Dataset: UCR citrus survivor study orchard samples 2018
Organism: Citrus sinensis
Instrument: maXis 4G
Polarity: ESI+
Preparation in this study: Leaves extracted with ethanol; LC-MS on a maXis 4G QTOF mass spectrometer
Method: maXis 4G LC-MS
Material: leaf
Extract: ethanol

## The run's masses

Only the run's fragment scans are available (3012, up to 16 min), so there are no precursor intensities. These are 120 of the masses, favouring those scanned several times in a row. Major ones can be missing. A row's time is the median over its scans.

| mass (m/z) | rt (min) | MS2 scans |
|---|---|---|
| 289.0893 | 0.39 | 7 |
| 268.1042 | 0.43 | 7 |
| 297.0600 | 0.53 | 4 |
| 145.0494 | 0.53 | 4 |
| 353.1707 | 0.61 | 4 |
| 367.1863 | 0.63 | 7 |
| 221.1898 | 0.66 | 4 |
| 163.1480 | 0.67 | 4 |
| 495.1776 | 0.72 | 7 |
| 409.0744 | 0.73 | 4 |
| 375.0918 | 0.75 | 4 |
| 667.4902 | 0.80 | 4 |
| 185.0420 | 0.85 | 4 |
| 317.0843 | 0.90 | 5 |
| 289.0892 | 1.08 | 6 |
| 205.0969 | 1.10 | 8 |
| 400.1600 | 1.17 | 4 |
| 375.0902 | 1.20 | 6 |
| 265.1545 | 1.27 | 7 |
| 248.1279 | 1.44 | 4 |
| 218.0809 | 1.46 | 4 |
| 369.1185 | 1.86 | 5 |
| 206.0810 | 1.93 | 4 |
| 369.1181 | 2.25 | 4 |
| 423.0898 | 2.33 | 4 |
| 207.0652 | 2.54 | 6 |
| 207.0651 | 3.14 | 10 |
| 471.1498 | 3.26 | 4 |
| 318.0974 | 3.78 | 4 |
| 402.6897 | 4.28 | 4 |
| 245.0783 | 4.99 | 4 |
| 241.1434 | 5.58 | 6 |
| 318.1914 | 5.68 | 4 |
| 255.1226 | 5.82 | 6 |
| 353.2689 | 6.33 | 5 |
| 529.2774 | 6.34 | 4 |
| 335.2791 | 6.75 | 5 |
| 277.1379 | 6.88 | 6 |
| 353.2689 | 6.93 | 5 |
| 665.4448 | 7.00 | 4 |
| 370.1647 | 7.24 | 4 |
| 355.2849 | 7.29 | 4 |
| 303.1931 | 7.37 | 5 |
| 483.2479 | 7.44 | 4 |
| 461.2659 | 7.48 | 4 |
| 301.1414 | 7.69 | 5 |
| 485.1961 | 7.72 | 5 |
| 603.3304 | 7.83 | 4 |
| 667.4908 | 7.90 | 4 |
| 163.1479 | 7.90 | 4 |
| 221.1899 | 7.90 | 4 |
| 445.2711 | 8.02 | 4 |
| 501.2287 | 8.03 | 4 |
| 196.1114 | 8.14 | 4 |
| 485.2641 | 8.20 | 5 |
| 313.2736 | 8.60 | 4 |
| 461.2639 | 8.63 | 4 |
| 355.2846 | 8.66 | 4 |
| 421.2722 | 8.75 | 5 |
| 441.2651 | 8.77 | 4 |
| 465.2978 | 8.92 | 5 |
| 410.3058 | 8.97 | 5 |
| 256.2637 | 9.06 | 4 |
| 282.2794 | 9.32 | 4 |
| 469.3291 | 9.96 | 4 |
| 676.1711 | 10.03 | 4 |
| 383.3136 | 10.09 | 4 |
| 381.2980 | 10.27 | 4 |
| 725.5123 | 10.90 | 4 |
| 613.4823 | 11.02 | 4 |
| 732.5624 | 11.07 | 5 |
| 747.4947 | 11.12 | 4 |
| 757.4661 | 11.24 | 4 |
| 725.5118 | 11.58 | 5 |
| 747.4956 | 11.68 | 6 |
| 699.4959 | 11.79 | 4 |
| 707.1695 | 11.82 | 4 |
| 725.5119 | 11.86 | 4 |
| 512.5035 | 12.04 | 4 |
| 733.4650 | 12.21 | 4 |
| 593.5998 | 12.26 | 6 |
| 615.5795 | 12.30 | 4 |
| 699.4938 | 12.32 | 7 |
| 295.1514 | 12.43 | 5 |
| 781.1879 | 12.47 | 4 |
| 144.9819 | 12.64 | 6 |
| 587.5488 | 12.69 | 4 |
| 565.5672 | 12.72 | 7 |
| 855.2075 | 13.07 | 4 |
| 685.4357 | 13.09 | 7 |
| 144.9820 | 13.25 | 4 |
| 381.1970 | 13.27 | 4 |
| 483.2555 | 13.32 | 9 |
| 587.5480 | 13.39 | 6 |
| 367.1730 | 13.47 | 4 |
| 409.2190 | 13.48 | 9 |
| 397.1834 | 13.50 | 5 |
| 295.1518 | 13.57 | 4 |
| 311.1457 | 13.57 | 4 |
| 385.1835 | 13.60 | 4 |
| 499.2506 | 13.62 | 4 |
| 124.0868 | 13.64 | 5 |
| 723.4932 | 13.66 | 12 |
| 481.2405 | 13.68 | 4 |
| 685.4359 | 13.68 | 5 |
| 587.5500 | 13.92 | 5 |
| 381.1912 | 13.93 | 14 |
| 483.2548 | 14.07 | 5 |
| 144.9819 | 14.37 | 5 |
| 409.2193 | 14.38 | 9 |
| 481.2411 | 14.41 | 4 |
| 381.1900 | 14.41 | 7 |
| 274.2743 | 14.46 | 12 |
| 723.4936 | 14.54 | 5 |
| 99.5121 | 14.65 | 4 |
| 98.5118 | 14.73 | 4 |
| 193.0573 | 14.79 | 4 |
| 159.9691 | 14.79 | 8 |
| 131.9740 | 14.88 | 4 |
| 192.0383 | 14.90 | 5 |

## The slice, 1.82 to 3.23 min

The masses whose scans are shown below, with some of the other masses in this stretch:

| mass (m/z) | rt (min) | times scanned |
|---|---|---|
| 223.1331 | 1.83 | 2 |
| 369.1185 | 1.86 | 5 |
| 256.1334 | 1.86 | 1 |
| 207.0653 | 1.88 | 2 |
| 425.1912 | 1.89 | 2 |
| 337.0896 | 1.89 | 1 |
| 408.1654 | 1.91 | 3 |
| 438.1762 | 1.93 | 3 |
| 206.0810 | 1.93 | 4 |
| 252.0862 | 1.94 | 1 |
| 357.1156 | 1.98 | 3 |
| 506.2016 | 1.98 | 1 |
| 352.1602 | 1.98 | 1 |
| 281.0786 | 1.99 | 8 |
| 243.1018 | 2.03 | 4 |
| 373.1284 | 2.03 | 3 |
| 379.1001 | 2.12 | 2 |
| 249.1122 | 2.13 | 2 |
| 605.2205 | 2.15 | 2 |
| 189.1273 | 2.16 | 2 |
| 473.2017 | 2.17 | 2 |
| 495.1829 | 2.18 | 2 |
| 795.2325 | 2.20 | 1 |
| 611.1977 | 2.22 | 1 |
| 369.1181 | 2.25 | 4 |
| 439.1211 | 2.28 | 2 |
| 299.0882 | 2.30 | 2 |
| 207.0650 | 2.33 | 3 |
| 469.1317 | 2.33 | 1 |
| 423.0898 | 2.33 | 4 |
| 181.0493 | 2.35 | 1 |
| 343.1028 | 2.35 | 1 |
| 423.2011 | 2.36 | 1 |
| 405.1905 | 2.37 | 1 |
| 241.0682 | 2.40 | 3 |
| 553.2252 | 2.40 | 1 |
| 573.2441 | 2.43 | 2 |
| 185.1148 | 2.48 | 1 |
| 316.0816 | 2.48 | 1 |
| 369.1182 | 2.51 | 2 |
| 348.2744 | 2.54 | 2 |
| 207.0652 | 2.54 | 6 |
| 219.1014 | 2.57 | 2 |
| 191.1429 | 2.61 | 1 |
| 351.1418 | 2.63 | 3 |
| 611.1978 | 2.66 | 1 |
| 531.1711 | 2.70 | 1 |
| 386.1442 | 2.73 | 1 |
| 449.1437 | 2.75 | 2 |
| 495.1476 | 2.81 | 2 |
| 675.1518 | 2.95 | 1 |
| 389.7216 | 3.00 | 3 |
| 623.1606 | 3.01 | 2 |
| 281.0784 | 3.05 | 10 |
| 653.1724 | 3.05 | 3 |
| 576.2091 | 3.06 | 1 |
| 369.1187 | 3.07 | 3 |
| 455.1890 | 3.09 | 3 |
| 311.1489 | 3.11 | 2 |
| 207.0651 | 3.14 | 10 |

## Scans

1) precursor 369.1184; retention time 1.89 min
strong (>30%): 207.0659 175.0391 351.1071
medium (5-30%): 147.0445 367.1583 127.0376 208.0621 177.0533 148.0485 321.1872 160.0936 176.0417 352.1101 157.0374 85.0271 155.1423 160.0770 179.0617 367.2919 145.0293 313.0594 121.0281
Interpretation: Composition C17H21O9+; not identified further. This scan alone may not settle the call.

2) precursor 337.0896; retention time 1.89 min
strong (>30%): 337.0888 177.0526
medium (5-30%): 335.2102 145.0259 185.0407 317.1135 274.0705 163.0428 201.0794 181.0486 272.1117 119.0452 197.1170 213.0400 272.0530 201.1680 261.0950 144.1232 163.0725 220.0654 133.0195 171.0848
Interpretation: Fragment formulas: 197.1170 C11H17O3+, 181.0486 C9H9O4+, 177.0526 C8H10NaO3+, 145.0259 C7H6NaO2+. Ion formula probably C14H18NaO8+.

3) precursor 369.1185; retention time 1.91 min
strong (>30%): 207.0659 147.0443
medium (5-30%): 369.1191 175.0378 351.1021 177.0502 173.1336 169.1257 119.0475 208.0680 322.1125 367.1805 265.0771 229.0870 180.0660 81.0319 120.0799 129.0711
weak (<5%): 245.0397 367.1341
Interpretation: Fragments: 175.0378 C10H7O3+, 147.0443 C9H7O2+. Likely formula C17H20O9 ([M+H]+, ion C17H21O9+).

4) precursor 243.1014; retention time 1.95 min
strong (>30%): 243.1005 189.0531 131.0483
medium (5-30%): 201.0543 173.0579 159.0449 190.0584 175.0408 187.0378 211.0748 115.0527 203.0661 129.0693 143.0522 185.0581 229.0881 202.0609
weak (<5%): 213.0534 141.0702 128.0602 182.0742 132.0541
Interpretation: Composition C15H15O3+; not identified further. This scan alone may not settle the call.

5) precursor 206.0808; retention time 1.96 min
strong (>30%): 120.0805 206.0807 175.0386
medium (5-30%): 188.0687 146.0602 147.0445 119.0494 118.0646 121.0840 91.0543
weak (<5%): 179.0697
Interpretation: Peaks explained: 175.0386 C10H7O3+, 146.0602 C9H8NO+, 120.0805 C8H10N+. Composition C11H12NO3+; not identified further. Possibly formed in the source. Confidence 1.00.

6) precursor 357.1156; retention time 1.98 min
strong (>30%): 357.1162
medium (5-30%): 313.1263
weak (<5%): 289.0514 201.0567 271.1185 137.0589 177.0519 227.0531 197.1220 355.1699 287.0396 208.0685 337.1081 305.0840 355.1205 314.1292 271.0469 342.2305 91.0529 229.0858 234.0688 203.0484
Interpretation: Ion formula probably C14H22NaO9+. This scan alone may not settle the call. Confidence 0.81.

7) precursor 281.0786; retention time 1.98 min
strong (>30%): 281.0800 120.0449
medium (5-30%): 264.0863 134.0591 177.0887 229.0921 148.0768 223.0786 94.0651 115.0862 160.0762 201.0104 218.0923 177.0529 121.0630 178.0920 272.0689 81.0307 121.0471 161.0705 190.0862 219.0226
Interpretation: Low-mass fragments fit 115.0862 C5H11N2O+, 94.0651 C6H8N+.

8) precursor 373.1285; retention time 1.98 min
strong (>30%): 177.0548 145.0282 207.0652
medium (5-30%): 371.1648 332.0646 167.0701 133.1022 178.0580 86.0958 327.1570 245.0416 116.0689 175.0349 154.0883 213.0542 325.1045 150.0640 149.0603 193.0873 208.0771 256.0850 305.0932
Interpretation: Low-mass fragments fit 167.0701 C9H11O3+, 86.0958 C5H12N+.

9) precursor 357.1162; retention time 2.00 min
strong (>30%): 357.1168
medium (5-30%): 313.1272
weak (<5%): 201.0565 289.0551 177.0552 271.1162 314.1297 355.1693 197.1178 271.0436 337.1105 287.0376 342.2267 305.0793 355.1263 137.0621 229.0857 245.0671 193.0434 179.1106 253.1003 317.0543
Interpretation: Ion formula probably C14H22NaO9+. This scan alone may not settle the call.

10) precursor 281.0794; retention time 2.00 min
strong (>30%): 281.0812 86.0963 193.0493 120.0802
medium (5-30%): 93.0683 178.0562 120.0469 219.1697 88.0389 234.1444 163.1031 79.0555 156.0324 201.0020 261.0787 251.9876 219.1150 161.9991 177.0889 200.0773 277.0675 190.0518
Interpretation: Low-mass fragments fit 120.0802 C8H10N+, 88.0389 C3H6NO2+, 86.0963 C5H12N+. Commonly read as 120.0802 (phenylalanine immonium), 86.0963 (leucine or isoleucine immonium), though other structures fit.

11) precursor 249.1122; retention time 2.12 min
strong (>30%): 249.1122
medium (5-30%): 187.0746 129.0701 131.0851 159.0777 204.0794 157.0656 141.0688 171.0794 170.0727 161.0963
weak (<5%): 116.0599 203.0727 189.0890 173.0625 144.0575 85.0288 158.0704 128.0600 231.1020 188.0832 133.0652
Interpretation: Assigned product ions: 187.0746 C12H11O2+, 171.0794 C12H11O+, 161.0963 C11H13O+, 141.0688 C11H9+, 131.0851 C10H11+, 129.0701 C10H9+. Composition C14H17O4+; not identified further. Confidence 1.00.

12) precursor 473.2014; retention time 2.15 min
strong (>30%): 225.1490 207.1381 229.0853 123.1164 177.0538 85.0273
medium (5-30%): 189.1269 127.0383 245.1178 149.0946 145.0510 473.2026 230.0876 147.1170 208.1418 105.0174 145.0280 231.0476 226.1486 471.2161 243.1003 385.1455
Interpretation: Fragments: 229.0853 C14H13O3+, 225.1490 C13H21O3+, 207.1381 C13H19O2+. Likely formula C22H32O11 ([M+H]+, ion C22H33O11+). Confidence 0.91.

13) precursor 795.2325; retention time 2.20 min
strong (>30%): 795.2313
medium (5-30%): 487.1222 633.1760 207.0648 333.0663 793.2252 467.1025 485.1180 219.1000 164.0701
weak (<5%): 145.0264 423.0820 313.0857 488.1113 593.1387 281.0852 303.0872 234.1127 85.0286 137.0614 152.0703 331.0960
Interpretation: Fragment formulas: 633.1760 C28H34NaO15+, 487.1222 C24H23O11+. Ion formula probably C34H44NaO20+. Confidence 0.82.

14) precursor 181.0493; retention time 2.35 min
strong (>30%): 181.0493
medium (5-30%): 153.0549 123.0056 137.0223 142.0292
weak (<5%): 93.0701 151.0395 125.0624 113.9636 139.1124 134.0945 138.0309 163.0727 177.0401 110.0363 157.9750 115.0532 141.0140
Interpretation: Peaks explained: 153.0549 C8H9O3+, 137.0223 C7H5O3+. Likely formula C9H8O4 ([M+H]+, ion C9H9O4+).

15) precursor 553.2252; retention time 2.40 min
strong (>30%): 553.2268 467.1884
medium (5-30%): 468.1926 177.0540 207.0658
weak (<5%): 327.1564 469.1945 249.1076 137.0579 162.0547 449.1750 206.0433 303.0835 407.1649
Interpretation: Assigned ions: 467.1884 C21H32NaO10+, 207.0658 C11H11O4+, 177.0540 C10H9O3+. Composition C25H38NaO12+; not identified further. Confidence 0.93.

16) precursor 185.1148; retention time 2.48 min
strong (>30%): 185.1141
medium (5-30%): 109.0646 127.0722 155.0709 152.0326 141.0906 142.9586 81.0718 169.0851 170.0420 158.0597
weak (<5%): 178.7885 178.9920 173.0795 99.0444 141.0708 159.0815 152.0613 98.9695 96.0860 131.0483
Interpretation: Low-mass fragments fit 141.0906 C8H13O2+, 109.0646 C7H9O+.

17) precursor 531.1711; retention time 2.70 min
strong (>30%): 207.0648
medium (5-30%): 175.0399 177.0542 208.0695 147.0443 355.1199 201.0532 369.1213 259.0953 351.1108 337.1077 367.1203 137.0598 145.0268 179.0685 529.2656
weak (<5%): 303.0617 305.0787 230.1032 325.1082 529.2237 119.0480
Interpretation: Assigned ions: 207.0648 C11H11O4+, 177.0542 C10H9O3+. Likely formula C23H30O14 ([M+H]+, ion C23H31O14+). Confidence 0.79.

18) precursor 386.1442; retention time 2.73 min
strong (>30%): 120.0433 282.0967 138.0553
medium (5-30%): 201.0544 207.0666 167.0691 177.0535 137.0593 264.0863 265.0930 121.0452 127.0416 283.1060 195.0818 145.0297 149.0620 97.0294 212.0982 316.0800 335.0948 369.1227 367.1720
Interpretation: Likely formula C17H23NO9 ([M+H]+, ion C17H24NO9+). This scan alone may not settle the call. Confidence 0.81.

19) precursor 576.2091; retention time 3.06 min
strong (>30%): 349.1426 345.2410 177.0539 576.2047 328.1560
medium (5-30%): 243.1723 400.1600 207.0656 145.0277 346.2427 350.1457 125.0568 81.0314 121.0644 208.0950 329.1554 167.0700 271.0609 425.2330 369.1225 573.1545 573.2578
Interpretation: Ion formula probably C28H34NO12+. This scan alone may not settle the call. Confidence 0.74.

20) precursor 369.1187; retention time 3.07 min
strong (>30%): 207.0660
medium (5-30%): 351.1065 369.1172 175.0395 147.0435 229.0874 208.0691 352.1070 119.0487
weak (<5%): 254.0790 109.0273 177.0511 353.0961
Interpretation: Assigned ions: 351.1065 C17H19O8+, 175.0395 C10H7O3+. Likely formula C17H20O9 ([M+H]+, ion C17H21O9+).

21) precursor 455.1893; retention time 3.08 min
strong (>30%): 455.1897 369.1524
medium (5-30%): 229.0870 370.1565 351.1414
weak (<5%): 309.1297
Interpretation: Assigned ions: 351.1414 C16H24NaO7+, 309.1297 C14H22NaO6+. Likely formula C20H32O10 ([M+Na]+, ion C20H32NaO10+). Confidence 0.85.

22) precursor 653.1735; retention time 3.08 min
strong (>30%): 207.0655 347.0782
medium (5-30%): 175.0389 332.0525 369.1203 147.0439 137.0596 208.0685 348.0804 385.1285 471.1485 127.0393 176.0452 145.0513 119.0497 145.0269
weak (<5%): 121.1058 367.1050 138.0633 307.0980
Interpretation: Low-mass fragments fit 137.0596 C8H9O2+, 127.0393 C6H7O3+.

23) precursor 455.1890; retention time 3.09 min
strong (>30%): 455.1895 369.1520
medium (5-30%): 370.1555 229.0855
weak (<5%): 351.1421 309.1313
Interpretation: Fragment formulas: 369.1520 C16H26NaO8+, 309.1313 C14H22NaO6+, 229.0855 C14H13O3+. Likely formula C20H32O10 ([M+Na]+, ion C20H32NaO10+). Confidence 0.85.

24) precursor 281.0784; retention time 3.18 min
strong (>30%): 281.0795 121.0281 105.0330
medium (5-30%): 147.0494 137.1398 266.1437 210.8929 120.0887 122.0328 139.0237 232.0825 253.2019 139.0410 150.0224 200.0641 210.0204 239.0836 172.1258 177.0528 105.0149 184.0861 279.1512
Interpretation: Fragments: 177.0528 C8H10NaO3+, 121.0281 C7H5O2+, 105.0330 C7H5O+. Ion formula probably C15H14NaO4+.

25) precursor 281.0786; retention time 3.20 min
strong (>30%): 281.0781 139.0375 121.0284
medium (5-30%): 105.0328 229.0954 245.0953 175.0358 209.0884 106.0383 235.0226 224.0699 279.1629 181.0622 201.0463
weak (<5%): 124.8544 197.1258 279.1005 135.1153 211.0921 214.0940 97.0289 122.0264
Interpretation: Ion formula probably C15H14NaO4+. This scan alone may not settle the call.

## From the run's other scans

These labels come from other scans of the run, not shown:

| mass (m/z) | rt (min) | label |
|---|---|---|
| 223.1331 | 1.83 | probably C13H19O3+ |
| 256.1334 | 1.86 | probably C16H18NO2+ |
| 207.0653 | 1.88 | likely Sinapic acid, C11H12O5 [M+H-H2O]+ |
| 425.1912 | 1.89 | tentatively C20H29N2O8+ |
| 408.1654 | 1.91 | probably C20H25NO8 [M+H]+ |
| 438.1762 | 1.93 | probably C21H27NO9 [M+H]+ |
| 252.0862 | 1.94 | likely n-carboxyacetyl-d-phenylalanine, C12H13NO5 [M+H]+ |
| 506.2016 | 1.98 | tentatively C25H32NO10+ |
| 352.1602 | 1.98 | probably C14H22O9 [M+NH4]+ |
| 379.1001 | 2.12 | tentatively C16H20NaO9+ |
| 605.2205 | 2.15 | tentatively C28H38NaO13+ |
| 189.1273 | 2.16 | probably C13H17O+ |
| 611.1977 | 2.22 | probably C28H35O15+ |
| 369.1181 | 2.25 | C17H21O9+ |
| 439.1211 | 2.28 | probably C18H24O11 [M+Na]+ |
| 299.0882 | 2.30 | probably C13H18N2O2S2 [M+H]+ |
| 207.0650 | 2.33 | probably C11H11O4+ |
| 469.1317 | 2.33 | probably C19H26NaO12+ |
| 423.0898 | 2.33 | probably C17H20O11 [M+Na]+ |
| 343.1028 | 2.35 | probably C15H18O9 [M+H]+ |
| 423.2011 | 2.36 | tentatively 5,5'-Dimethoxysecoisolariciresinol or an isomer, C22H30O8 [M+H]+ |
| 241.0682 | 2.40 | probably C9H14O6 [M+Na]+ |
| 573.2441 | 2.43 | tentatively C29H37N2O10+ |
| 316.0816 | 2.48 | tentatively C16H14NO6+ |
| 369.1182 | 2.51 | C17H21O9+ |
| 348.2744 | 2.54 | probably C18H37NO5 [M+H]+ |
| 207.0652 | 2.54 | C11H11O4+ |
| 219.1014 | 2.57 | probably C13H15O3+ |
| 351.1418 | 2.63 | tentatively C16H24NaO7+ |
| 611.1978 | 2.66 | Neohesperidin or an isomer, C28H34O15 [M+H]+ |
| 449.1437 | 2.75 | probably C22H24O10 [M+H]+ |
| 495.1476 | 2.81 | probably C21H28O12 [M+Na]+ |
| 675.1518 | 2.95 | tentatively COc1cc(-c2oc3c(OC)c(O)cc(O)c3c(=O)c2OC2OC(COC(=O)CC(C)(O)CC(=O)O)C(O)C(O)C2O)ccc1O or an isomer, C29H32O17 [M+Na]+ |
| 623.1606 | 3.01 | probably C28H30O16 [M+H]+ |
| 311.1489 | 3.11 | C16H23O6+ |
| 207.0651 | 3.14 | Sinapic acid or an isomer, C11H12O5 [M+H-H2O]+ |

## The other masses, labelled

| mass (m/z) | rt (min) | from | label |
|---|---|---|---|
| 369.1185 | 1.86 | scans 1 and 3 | probably C17H20O9 [M+H]+ |
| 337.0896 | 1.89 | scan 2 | tentatively C14H18NaO8+ |
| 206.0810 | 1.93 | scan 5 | C11H12NO3+ |
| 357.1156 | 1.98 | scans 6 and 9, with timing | probably [M+Na]+ of the molecule that gives 352.1602 (C14H22O9) |
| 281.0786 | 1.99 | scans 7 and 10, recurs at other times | unknown (perhaps background, or a peak's tail) |
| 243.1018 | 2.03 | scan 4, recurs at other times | probably C15H15O3+ (perhaps background, or a peak's tail) |
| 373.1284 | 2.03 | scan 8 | unknown |
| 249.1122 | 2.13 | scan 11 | C14H17O4+ |
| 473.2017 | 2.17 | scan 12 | probably C22H32O11 [M+H]+ |
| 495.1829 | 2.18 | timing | probably [M+Na]+ of the molecule that gives 473.2017 (C22H32O11) |
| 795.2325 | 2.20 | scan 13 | tentatively C34H44NaO20+ |
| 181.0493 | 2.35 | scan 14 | probably C9H8O4 [M+H]+ |
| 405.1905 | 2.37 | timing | probably [M+H-H2O]+ of the molecule that gives 423.2011 (tentatively 5,5'-Dimethoxysecoisolariciresinol or an isomer) |
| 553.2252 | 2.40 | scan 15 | C25H38NaO12+ |
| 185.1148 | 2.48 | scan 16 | unknown |
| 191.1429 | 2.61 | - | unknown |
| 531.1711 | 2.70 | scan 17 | probably C23H30O14 [M+H]+ |
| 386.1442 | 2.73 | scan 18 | probably C17H23NO9 [M+H]+ |
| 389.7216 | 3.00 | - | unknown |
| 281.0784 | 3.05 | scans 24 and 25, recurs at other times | tentatively C15H14NaO4+ (perhaps background, or a peak's tail) |
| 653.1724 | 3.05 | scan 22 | unknown |
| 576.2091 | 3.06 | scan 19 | tentatively C28H34NO12+ |
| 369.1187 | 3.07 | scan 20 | probably C17H20O9 [M+H]+ |
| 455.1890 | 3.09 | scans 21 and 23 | probably C20H32O10 [M+Na]+ |

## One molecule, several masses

- At 1.98 min, 2 masses probably come from one molecule, C14H22O9: 352.1602 [M+NH4]+ and 357.1156 [M+Na]+.
- At 2.17 min, 2 masses probably come from one molecule, C22H32O11: 473.2017 [M+H]+ and 495.1829 [M+Na]+.
- At 2.36 min, 2 masses probably come from one molecule, tentatively 5,5'-Dimethoxysecoisolariciresinol or an isomer (C22H30O8): 423.2011 [M+H]+ and 405.1905 [M+H-H2O]+.